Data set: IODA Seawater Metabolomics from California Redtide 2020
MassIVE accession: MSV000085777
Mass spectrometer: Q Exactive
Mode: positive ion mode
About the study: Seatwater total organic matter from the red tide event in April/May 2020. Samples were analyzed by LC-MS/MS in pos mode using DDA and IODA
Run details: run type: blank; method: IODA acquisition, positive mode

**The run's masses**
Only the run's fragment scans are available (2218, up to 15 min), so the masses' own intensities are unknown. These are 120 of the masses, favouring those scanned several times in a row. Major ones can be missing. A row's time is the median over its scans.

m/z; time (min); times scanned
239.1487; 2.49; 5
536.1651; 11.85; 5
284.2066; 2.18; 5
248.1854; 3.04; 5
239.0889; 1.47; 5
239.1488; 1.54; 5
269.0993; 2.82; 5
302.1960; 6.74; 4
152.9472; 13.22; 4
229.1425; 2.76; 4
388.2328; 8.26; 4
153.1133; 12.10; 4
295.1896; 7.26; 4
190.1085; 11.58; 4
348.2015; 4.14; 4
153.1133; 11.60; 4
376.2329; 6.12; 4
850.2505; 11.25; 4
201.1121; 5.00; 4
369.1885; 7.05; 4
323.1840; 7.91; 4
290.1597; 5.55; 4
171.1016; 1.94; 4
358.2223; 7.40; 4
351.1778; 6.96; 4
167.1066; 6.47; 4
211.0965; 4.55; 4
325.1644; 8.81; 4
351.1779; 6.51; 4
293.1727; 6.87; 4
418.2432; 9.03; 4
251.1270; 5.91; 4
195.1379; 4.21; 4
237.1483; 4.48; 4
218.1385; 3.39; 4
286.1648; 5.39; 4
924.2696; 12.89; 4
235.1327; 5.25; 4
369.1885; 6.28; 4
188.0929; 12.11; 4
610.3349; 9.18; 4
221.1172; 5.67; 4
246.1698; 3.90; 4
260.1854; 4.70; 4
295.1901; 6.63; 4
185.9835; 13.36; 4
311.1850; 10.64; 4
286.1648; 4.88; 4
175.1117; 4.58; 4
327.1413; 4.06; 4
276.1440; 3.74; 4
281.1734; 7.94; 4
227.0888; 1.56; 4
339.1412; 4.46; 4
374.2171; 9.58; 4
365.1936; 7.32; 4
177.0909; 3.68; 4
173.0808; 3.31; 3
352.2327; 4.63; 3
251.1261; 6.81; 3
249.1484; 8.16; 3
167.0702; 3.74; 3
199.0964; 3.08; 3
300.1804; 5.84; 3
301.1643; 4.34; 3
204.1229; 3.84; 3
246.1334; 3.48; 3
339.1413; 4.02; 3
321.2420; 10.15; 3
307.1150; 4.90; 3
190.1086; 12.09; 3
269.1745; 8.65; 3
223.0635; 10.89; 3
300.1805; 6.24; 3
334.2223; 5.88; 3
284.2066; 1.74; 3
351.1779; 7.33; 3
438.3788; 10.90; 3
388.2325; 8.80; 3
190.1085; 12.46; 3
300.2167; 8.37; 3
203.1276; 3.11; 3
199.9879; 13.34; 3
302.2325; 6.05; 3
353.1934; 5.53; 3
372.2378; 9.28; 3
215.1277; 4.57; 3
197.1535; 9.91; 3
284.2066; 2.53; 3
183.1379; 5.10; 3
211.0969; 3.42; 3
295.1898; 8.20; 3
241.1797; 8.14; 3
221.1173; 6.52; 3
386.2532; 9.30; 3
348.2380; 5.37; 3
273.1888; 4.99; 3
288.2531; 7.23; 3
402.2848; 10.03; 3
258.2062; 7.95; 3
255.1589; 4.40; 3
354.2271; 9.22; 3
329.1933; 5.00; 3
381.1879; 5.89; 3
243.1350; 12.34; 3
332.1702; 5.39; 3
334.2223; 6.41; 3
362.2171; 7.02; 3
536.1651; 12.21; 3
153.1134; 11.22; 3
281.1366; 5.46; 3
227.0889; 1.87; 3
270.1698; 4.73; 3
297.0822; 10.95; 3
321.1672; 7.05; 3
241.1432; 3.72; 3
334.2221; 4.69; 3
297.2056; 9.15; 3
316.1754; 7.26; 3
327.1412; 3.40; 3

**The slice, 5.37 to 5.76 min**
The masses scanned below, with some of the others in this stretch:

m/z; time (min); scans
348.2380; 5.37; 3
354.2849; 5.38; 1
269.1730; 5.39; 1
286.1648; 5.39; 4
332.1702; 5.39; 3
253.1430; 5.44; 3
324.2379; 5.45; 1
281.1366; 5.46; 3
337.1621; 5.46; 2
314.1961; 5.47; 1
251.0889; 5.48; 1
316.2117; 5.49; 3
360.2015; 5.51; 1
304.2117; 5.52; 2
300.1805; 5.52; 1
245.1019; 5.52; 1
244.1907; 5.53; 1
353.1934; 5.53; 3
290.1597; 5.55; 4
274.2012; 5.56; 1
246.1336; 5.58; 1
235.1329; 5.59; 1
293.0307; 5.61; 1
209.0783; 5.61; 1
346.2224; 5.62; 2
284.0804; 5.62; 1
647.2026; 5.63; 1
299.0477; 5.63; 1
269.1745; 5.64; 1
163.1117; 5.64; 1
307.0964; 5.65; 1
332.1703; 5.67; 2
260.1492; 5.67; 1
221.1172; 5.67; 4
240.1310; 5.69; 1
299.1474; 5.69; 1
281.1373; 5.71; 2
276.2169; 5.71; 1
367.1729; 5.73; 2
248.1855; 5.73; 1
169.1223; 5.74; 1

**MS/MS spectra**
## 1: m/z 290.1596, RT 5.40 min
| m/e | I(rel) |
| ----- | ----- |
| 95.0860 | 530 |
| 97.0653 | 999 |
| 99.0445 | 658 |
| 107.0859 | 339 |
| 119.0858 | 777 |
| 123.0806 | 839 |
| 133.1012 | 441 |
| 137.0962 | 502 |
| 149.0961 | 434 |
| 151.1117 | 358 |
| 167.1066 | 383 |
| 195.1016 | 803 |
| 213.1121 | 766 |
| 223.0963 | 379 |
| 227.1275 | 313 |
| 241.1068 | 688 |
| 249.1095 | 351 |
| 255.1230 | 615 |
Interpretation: Ion C13H24NO6+, likely [M+NH4]+ of C13H20O6; structure open. (p = 0.98).
Peak formulas, by exact mass: m/z 255.1230 C13H19O5+ (H2O + NH3 lost); m/z 241.1068 C12H17O5+; m/z 227.1275 C12H19O4+ (CH5NO2 lost); m/z 223.0963 C12H15O4+; m/z 213.1121 C11H17O4+ (C2H7NO2 lost); m/z 195.1016 C11H15O3+; m/z 167.1066 C10H15O2+; m/z 151.1117 C10H15O+; m/z 149.0961 C10H13O+; m/z 133.1012 C10H13+; m/z 119.0858 C9H11+; m/z 107.0859 C8H11+; m/z 99.0445 C5H7O2+; m/z 97.0653 C6H9O+; m/z 95.0860 C7H11+

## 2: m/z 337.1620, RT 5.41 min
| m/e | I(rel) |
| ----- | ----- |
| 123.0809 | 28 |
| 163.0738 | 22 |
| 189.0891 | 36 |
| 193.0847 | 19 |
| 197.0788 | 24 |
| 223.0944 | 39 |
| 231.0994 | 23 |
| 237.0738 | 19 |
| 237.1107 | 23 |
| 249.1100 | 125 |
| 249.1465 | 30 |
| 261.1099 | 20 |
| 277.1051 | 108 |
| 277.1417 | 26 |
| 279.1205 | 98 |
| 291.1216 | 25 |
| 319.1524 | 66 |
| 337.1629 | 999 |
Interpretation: Ion C16H26NaO6+, likely [M+Na]+ of C16H26O6; structure open. (p = 0.81).
Peak formulas, by exact mass: m/z 337.1629 C16H26NaO6+ precursor; m/z 319.1524 C16H24NaO5+ (H2O lost); m/z 291.1216 C14H20NaO5+ (C2H6O lost); m/z 279.1205 C13H20NaO5+ (C3H6O lost); m/z 277.1417 C14H22NaO4+ (C2H4O2 lost); m/z 277.1051 C13H18NaO5+ (C3H8O lost); m/z 261.1099 C13H18NaO4+ (C3H8O2 lost); m/z 249.1465 C13H22NaO3+ (C3H4O3 lost); m/z 249.1100 C12H18NaO4+ (C4H8O2 lost); m/z 237.1107 C11H18NaO4+; m/z 237.0738 C10H14NaO5+; m/z 231.0994 C12H16NaO3+; m/z 223.0944 C10H16NaO4+; m/z 197.0788 C8H14NaO4+; m/z 193.0847 C9H14NaO3+; m/z 189.0891 C10H14NaO2+; m/z 163.0738 C8H12NaO2+

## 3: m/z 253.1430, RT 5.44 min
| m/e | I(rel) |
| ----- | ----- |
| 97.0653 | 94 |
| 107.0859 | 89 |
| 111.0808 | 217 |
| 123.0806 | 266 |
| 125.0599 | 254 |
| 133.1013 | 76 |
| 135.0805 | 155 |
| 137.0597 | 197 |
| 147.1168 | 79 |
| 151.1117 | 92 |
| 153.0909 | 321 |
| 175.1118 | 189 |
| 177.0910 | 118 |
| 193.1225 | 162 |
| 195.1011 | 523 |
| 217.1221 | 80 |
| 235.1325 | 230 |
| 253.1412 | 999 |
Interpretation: Neutral losses: H2O to 235.1325, 2 H2O to 217.1221, C2H4O2 to 193.1225, C6H10O4 to 107.0859. Fragments with one fitting formula: 147.1168 C11H15+, 133.1013 C10H13+, 125.0599 C7H9O2+, 111.0808 C7H11O+, 107.0859 C8H11+, 97.0653 C6H9O+.

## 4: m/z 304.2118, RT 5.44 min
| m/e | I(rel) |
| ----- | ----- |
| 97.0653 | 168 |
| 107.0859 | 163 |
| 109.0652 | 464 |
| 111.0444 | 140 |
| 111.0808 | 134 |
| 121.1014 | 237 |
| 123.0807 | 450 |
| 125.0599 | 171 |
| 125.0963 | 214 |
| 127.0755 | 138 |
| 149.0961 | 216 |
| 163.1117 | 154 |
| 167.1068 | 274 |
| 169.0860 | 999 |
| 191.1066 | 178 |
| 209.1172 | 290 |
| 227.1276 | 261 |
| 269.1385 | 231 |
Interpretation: Formula candidates: C15H30NO5+ 0.54. Assuming C15H30NO5+: peaks explained: 227.1276 C12H19O4+, 209.1172 C12H17O3+, 191.1066 C12H15O2+, 167.1068 C10H15O2+, 163.1117 C11H15O+, 149.0961 C10H13O+, 127.0755 C7H11O2+, 125.0963 C8H13O+, 125.0599 C7H9O2+, 111.0808 C7H11O+, 111.0444 C6H7O2+, 109.0652 C7H9O+, 107.0859 C8H11+, 97.0653 C6H9O+.

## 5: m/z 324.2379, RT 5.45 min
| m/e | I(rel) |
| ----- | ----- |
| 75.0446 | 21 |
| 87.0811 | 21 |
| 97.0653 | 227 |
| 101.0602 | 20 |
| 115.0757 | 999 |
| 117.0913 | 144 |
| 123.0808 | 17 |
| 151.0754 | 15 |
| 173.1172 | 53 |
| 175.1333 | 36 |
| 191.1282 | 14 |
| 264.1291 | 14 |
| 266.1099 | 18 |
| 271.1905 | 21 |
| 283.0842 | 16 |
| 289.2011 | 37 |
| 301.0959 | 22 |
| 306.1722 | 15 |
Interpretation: Ion C15H34NO6+, likely [M+NH4]+ of C15H30O6; structure open. (p = 0.98).
Peak formulas, by exact mass: m/z 173.1172 C9H17O3+; m/z 117.0913 C6H13O2+; m/z 115.0757 C6H11O2+; m/z 97.0653 C6H9O+

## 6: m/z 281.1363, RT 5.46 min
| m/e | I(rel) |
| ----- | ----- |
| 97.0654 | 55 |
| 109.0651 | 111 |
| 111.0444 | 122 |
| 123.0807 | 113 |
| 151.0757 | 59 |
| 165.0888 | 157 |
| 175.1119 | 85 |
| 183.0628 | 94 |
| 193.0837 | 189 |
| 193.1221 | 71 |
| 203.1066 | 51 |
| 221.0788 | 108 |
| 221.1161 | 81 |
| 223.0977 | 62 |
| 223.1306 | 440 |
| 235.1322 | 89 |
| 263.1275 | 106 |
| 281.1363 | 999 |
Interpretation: Neutral losses: H2O to 263.1275, CH2O2 to 235.1322, C2H4O2 to 221.1161. Fragments with one fitting formula: 111.0444 C6H7O2+, 109.0651 C7H9O+, 97.0654 C6H9O+. Formula candidates: C13H22NaO5+ 0.22.

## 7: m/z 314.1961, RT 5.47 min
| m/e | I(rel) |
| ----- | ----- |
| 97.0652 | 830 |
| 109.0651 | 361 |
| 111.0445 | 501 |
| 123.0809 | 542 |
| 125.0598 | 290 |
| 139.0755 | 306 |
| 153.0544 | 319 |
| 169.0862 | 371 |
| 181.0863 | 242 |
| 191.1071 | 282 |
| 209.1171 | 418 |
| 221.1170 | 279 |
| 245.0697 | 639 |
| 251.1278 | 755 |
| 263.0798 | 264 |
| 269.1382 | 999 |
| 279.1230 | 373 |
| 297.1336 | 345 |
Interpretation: Ion formula probably C16H28NO5+. (p = 0.52).
Peak formulas, by exact mass: m/z 269.1382 C14H21O5+ (C2H7N lost); m/z 251.1278 C14H19O4+; m/z 221.1170 C13H17O3+; m/z 209.1171 C12H17O3+; m/z 181.0863 C10H13O3+; m/z 169.0862 C9H13O3+; m/z 153.0544 C8H9O3+; m/z 125.0598 C7H9O2+; m/z 111.0445 C6H7O2+; m/z 109.0651 C7H9O+; m/z 97.0652 C6H9O+

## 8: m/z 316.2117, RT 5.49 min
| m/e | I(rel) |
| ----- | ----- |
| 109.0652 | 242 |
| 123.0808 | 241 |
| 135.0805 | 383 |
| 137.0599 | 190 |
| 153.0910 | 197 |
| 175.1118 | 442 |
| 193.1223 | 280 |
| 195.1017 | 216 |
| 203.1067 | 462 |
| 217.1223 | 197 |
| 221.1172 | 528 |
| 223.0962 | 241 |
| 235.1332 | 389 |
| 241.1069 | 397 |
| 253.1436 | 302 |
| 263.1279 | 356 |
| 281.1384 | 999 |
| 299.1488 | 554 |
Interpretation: Ion C16H30NO5+, likely [M+NH4]+ of C16H26O5; structure open. (p = 0.77).
Peak formulas, by exact mass: m/z 253.1436 C14H21O4+; m/z 235.1332 C14H19O3+; m/z 221.1172 C13H17O3+; m/z 217.1223 C14H17O2+; m/z 203.1067 C13H15O2+; m/z 153.0910 C9H13O2+; m/z 137.0599 C8H9O2+; m/z 135.0805 C9H11O+; m/z 109.0652 C7H9O+

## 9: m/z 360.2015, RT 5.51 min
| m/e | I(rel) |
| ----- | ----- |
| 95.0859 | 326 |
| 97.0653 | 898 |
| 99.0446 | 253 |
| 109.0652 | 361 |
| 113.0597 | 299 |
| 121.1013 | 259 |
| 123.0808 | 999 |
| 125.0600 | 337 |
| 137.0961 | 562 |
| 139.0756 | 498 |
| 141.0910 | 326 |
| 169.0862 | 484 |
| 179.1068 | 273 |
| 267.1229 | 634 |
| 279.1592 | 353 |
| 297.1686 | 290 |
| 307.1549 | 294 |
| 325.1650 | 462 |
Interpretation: Ion C17H30NO7+, likely [M+NH4]+ of C17H26O7; structure open. (p = 0.98).
Peak formulas, by exact mass: m/z 325.1650 C17H25O6+ (H2O + NH3 lost); m/z 307.1549 C17H23O5+ (2 H2O + NH3 lost); m/z 279.1592 C16H23O4+; m/z 267.1229 C14H19O5+; m/z 179.1068 C11H15O2+; m/z 169.0862 C9H13O3+; m/z 141.0910 C8H13O2+; m/z 125.0600 C7H9O2+; m/z 113.0597 C6H9O2+; m/z 109.0652 C7H9O+; m/z 99.0446 C5H7O2+; m/z 97.0653 C6H9O+; m/z 95.0859 C7H11+

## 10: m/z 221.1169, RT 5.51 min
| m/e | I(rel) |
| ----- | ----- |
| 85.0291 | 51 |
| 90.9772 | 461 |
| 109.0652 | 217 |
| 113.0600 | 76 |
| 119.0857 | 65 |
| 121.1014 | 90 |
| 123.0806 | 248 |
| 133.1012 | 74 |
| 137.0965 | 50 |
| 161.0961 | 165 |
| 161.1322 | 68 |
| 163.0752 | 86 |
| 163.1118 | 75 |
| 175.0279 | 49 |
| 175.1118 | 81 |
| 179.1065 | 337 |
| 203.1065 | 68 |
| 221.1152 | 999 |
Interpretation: Neutral losses: H2O to 203.1065, C2H2O to 179.1065, CH2O2 to 175.1118, C2H4O2 to 161.0961. Fragments with one fitting formula: 161.1322 C12H17+, 133.1012 C10H13+, 119.0857 C9H11+, 113.0600 C6H9O2+, 109.0652 C7H9O+, 85.0291 C4H5O2+.

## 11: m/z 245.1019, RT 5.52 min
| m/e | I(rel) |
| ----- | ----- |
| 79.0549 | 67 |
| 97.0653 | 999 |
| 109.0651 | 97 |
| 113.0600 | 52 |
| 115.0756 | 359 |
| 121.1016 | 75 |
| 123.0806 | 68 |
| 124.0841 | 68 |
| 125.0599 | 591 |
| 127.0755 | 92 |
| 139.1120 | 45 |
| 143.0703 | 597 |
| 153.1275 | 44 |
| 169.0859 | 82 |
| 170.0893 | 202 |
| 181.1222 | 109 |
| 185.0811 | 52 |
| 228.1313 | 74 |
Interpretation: Ion C11H17O6+, likely [M+H]+ of C11H16O6; structure open. (p = 0.96).
Peak formulas, by exact mass: m/z 185.0811 C9H13O4+ (C2H4O2 lost); m/z 169.0859 C9H13O3+ (C2H4O3 lost); m/z 143.0703 C7H11O3+; m/z 139.1120 C9H15O+; m/z 127.0755 C7H11O2+; m/z 125.0599 C7H9O2+; m/z 115.0756 C6H11O2+; m/z 113.0600 C6H9O2+; m/z 109.0651 C7H9O+; m/z 97.0653 C6H9O+; m/z 79.0549 C6H7+

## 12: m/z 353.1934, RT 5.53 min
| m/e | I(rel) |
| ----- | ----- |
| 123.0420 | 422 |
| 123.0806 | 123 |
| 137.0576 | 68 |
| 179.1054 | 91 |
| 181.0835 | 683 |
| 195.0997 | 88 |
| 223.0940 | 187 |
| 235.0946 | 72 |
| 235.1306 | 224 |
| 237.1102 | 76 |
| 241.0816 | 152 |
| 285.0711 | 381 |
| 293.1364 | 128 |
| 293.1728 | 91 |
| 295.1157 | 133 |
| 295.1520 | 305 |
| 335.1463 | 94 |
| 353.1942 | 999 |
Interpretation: Ion C17H30NaO6+, likely [M+Na]+ of C17H30O6; structure open. (p = 0.83).
Peak formulas, by exact mass: m/z 353.1942 C17H30NaO6+ precursor; m/z 295.1520 C14H24NaO5+ (C3H6O lost); m/z 295.1157 C13H20NaO6+ (C4H10 lost); m/z 293.1728 C15H26NaO4+ (C2H4O2 lost); m/z 293.1364 C14H22NaO5+ (C3H8O lost); m/z 237.1102 C11H18NaO4+; m/z 235.1306 C12H20NaO3+; m/z 235.0946 C11H16NaO4+; m/z 223.0940 C10H16NaO4+; m/z 195.0997 C9H16NaO3+; m/z 181.0835 C8H14NaO3+; m/z 179.1054 C9H16NaO2+; m/z 137.0576 C6H10NaO2+; m/z 123.0420 C5H8NaO2+

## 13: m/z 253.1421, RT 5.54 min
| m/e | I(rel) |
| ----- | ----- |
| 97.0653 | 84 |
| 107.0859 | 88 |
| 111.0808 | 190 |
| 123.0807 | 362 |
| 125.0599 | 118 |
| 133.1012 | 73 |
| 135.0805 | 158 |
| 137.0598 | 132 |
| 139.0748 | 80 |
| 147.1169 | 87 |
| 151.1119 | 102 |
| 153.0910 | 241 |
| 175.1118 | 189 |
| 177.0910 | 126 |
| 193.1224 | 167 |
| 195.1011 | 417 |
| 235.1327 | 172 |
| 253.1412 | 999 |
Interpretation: Neutral losses: H2O to 235.1327, C2H4O2 to 193.1224. Fragments with one fitting formula: 147.1169 C11H15+, 133.1012 C10H13+, 125.0599 C7H9O2+, 111.0808 C7H11O+, 107.0859 C8H11+, 97.0653 C6H9O+.

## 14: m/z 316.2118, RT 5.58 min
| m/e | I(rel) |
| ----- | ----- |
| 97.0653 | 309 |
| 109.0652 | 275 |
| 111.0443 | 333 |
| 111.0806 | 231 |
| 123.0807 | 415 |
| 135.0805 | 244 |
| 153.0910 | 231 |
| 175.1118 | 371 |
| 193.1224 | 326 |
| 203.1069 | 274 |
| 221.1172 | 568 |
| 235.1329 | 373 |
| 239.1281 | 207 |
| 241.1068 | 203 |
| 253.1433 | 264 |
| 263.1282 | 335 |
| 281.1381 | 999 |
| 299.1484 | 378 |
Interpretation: Ion C16H30NO5+, likely [M+NH4]+ of C16H26O5; structure open. (p = 0.78).
Peak formulas, by exact mass: m/z 253.1433 C14H21O4+; m/z 239.1281 C13H19O4+; m/z 235.1329 C14H19O3+; m/z 221.1172 C13H17O3+; m/z 203.1069 C13H15O2+; m/z 153.0910 C9H13O2+; m/z 135.0805 C9H11O+; m/z 111.0806 C7H11O+; m/z 111.0443 C6H7O2+; m/z 109.0652 C7H9O+; m/z 97.0653 C6H9O+

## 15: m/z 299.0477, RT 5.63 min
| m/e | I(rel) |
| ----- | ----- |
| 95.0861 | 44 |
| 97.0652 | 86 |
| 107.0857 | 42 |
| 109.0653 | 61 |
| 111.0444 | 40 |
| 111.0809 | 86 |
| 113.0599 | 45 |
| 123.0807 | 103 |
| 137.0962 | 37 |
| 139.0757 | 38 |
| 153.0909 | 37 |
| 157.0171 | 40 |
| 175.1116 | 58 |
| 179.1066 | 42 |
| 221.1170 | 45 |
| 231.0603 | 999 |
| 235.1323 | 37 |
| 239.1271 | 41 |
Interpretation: Fragments with one fitting formula: 97.0652 C6H9O+. Formula candidates: C15H11N2O3S+ 0.13.

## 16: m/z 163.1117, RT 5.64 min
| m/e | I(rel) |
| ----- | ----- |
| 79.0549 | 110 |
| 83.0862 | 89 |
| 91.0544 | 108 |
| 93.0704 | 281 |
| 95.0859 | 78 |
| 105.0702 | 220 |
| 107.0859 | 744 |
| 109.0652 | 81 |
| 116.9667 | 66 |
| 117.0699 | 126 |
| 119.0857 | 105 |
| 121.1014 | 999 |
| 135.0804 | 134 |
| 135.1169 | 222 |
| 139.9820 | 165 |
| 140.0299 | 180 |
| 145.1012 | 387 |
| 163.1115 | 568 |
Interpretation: Composition C11H15O+; not identified further. (p = 1.00).
Peak formulas, by exact mass: m/z 163.1115 C11H15O+ precursor; m/z 145.1012 C11H13+ (H2O lost); m/z 135.1169 C10H15+ (CO lost); m/z 135.0804 C9H11O+ (C2H4 lost); m/z 119.0857 C9H11+ (C2H4O lost); m/z 117.0699 C9H9+ (C2H6O lost); m/z 109.0652 C7H9O+ (C4H6 lost); m/z 107.0859 C8H11+ (C3H4O lost); m/z 105.0702 C8H9+ (C3H6O lost); m/z 95.0859 C7H11+ (C4H4O lost); m/z 93.0704 C7H9+ (C4H6O lost); m/z 91.0544 C7H7+ (C4H8O lost); m/z 83.0862 C6H11+ (C5H4O lost); m/z 79.0549 C6H7+ (C5H8O lost)

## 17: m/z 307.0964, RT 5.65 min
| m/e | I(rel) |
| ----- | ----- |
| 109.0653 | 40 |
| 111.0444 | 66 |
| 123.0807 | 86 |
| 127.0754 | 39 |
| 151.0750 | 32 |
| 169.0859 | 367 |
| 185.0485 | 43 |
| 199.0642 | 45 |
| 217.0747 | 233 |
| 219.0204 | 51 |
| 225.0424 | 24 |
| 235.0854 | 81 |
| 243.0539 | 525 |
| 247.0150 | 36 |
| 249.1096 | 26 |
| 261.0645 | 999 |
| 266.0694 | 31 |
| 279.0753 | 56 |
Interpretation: Fragments with one fitting formula: 111.0444 C6H7O2+.

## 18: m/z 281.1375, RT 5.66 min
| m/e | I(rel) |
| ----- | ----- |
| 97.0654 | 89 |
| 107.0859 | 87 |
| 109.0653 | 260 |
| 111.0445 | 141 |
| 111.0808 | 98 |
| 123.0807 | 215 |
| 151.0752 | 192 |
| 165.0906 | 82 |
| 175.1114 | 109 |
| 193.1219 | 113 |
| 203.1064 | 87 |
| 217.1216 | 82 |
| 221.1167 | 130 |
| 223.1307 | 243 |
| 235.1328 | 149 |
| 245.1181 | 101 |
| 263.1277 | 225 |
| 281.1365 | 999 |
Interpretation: Neutral losses: H2O to 263.1277, 2 H2O to 245.1181, CH2O2 to 235.1328, C2H4O2 to 221.1167. Fragments with one fitting formula: 111.0808 C7H11O+, 111.0445 C6H7O2+, 109.0653 C7H9O+, 107.0859 C8H11+, 97.0654 C6H9O+.

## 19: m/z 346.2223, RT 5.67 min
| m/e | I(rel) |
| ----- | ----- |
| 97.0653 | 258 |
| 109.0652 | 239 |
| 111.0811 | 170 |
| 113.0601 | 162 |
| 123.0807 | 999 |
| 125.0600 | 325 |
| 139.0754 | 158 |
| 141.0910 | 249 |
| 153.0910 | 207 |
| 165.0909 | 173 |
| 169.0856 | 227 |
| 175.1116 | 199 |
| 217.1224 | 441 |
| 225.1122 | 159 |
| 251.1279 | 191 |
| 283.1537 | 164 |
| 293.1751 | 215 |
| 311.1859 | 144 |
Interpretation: Ion C17H32NO6+, likely [M+NH4]+ of C17H28O6; structure open. (p = 0.87).
Peak formulas, by exact mass: m/z 311.1859 C17H27O5+ (H2O + NH3 lost); m/z 293.1751 C17H25O4+ (2 H2O + NH3 lost); m/z 283.1537 C15H23O5+; m/z 251.1279 C14H19O4+; m/z 217.1224 C14H17O2+; m/z 175.1116 C12H15O+; m/z 169.0856 C9H13O3+; m/z 165.0909 C10H13O2+; m/z 153.0910 C9H13O2+; m/z 141.0910 C8H13O2+; m/z 125.0600 C7H9O2+; m/z 113.0601 C6H9O2+; m/z 111.0811 C7H11O+; m/z 109.0652 C7H9O+; m/z 97.0653 C6H9O+

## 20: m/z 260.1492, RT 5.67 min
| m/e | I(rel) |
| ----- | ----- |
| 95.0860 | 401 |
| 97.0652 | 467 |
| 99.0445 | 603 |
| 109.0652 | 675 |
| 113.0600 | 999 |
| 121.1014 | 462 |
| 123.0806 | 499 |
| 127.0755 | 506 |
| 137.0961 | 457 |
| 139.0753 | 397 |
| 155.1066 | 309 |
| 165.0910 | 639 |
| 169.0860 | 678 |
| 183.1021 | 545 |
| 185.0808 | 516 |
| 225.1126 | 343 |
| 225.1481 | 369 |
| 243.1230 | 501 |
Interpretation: Composition C12H22NO5+; not identified further. (p = 0.99).
Peak formulas, by exact mass: m/z 243.1230 C12H19O5+ (NH3 lost); m/z 225.1126 C12H17O4+ (H2O + NH3 lost); m/z 185.0808 C9H13O4+ (C3H9NO lost); m/z 183.1021 C10H15O3+ (C2H7NO2 lost); m/z 169.0860 C9H13O3+ (C3H9NO2 lost); m/z 165.0910 C10H13O2+; m/z 155.1066 C9H15O2+; m/z 127.0755 C7H11O2+; m/z 113.0600 C6H9O2+; m/z 109.0652 C7H9O+; m/z 99.0445 C5H7O2+; m/z 97.0652 C6H9O+; m/z 95.0860 C7H11+

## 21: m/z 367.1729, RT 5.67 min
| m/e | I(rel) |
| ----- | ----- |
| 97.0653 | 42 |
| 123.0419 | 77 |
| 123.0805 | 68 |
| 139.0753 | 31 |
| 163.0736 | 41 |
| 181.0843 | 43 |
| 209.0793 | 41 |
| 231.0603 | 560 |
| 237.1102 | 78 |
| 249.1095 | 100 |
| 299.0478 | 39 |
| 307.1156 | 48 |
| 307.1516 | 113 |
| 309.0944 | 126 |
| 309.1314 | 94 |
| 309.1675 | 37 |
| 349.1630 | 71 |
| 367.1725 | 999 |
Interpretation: Ion formula probably C17H28NaO7+. (p = 0.75).
Peak formulas, by exact mass: m/z 367.1725 C17H28NaO7+ precursor; m/z 349.1630 C17H26NaO6+ (H2O lost); m/z 309.1675 C15H26NaO5+ (C2H2O2 lost); m/z 309.1314 C14H22NaO6+ (C3H6O lost); m/z 309.0944 C13H18NaO7+ (C4H10 lost); m/z 307.1516 C15H24NaO5+ (C2H4O2 lost); m/z 307.1156 C14H20NaO6+ (C3H8O lost); m/z 249.1095 C12H18NaO4+; m/z 237.1102 C11H18NaO4+; m/z 209.0793 C9H14NaO4+; m/z 181.0843 C8H14NaO3+; m/z 163.0736 C8H12NaO2+; m/z 123.0419 C5H8NaO2+; m/z 97.0653 C6H9O+

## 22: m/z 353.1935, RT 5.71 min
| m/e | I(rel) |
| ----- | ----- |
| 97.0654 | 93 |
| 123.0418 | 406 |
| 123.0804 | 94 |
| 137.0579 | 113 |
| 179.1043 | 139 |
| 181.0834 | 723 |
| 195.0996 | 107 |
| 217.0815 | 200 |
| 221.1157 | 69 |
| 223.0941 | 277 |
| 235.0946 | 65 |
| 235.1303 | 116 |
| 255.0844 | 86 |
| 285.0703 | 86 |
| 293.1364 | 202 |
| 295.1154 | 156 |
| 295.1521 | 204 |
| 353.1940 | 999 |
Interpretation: Ion C17H30NaO6+, likely [M+Na]+ of C17H30O6; structure open. (p = 0.84).
Peak formulas, by exact mass: m/z 353.1940 C17H30NaO6+ precursor; m/z 295.1521 C14H24NaO5+ (C3H6O lost); m/z 295.1154 C13H20NaO6+ (C4H10 lost); m/z 293.1364 C14H22NaO5+ (C3H8O lost); m/z 255.0844 C10H16NaO6+ (C7H14 lost); m/z 235.1303 C12H20NaO3+; m/z 235.0946 C11H16NaO4+; m/z 223.0941 C10H16NaO4+; m/z 221.1157 C11H18NaO3+; m/z 195.0996 C9H16NaO3+; m/z 181.0834 C8H14NaO3+; m/z 179.1043 C9H16NaO2+; m/z 137.0579 C6H10NaO2+; m/z 123.0418 C5H8NaO2+; m/z 97.0654 C6H9O+

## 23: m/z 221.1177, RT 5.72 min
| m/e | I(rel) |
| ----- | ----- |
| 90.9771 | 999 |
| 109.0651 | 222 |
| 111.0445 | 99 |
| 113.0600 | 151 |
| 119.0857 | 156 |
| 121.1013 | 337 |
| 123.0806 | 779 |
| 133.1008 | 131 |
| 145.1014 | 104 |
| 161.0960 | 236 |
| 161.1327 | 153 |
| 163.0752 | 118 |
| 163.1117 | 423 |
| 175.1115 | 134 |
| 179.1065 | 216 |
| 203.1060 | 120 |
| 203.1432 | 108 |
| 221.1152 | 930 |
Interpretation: Neutral losses: C2H4O2 to 161.0960. Fragments with one fitting formula: 161.1327 C12H17+, 145.1014 C11H13+, 133.1008 C10H13+, 119.0857 C9H11+, 113.0600 C6H9O2+, 111.0445 C6H7O2+, 109.0651 C7H9O+.

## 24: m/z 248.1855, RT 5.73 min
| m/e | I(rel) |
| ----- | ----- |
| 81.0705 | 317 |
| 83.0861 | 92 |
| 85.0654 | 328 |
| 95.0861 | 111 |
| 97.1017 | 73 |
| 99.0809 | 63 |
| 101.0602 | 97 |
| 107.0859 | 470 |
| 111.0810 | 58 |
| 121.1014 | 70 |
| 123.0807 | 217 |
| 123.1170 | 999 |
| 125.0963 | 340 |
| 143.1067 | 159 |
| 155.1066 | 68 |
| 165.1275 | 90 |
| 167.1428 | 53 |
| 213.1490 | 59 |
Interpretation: Ion C12H26NO4+, likely [M+NH4]+ of C12H22O4; structure open. (p = 0.88).
Peak formulas, by exact mass: m/z 213.1490 C12H21O3+ (H2O + NH3 lost); m/z 167.1428 C11H19O+; m/z 165.1275 C11H17O+; m/z 155.1066 C9H15O2+; m/z 143.1067 C8H15O2+; m/z 125.0963 C8H13O+; m/z 123.1170 C9H15+; m/z 111.0810 C7H11O+; m/z 107.0859 C8H11+; m/z 101.0602 C5H9O2+; m/z 99.0809 C6H11O+; m/z 97.1017 C7H13+; m/z 95.0861 C7H11+; m/z 85.0654 C5H9O+; m/z 83.0861 C6H11+; m/z 81.0705 C6H9+

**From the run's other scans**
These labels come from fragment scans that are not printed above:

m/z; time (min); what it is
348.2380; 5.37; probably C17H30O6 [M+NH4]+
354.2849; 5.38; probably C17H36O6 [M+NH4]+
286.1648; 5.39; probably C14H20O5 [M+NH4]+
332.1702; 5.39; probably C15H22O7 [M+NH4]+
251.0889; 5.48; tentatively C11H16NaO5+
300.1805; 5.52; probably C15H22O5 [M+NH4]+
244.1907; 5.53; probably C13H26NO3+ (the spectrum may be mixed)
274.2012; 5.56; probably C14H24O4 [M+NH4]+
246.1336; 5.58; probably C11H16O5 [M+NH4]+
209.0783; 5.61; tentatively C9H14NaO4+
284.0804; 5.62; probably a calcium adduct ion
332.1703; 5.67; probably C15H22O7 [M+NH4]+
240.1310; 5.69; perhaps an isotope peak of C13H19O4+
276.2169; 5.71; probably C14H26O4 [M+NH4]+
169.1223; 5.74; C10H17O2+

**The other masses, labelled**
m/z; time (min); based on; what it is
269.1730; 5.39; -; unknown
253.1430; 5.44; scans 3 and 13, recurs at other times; unknown (perhaps background, or a peak's tail)
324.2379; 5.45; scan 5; probably C15H30O6 [M+NH4]+
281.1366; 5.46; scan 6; unknown
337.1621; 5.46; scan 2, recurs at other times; probably C16H26O6 [M+Na]+ (perhaps background, or a peak's tail)
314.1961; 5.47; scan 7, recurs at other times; tentatively C16H28NO5+ (perhaps background, or a peak's tail)
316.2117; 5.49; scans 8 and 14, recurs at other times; probably C16H26O5 [M+NH4]+ (perhaps background, or a peak's tail)
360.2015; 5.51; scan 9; probably C17H26O7 [M+NH4]+
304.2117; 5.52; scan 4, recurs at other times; unknown (perhaps background, or a peak's tail)
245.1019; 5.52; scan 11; probably C11H16O6 [M+H]+
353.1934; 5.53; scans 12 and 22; probably C17H30O6 [M+Na]+
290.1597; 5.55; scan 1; probably C13H20O6 [M+NH4]+
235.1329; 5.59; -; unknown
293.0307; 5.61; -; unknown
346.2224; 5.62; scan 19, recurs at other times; probably C17H28O6 [M+NH4]+ (perhaps background, or a peak's tail)
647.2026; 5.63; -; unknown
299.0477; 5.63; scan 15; unknown
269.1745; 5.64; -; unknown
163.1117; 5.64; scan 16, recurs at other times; C11H15O+ (perhaps background, or a peak's tail)
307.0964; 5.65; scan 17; unknown
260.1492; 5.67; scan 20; C12H22NO5+
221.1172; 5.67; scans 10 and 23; unknown
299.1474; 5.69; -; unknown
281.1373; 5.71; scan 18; unknown
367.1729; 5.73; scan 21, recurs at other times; tentatively C17H28NaO7+ (perhaps background, or a peak's tail)
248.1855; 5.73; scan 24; probably C12H22O4 [M+NH4]+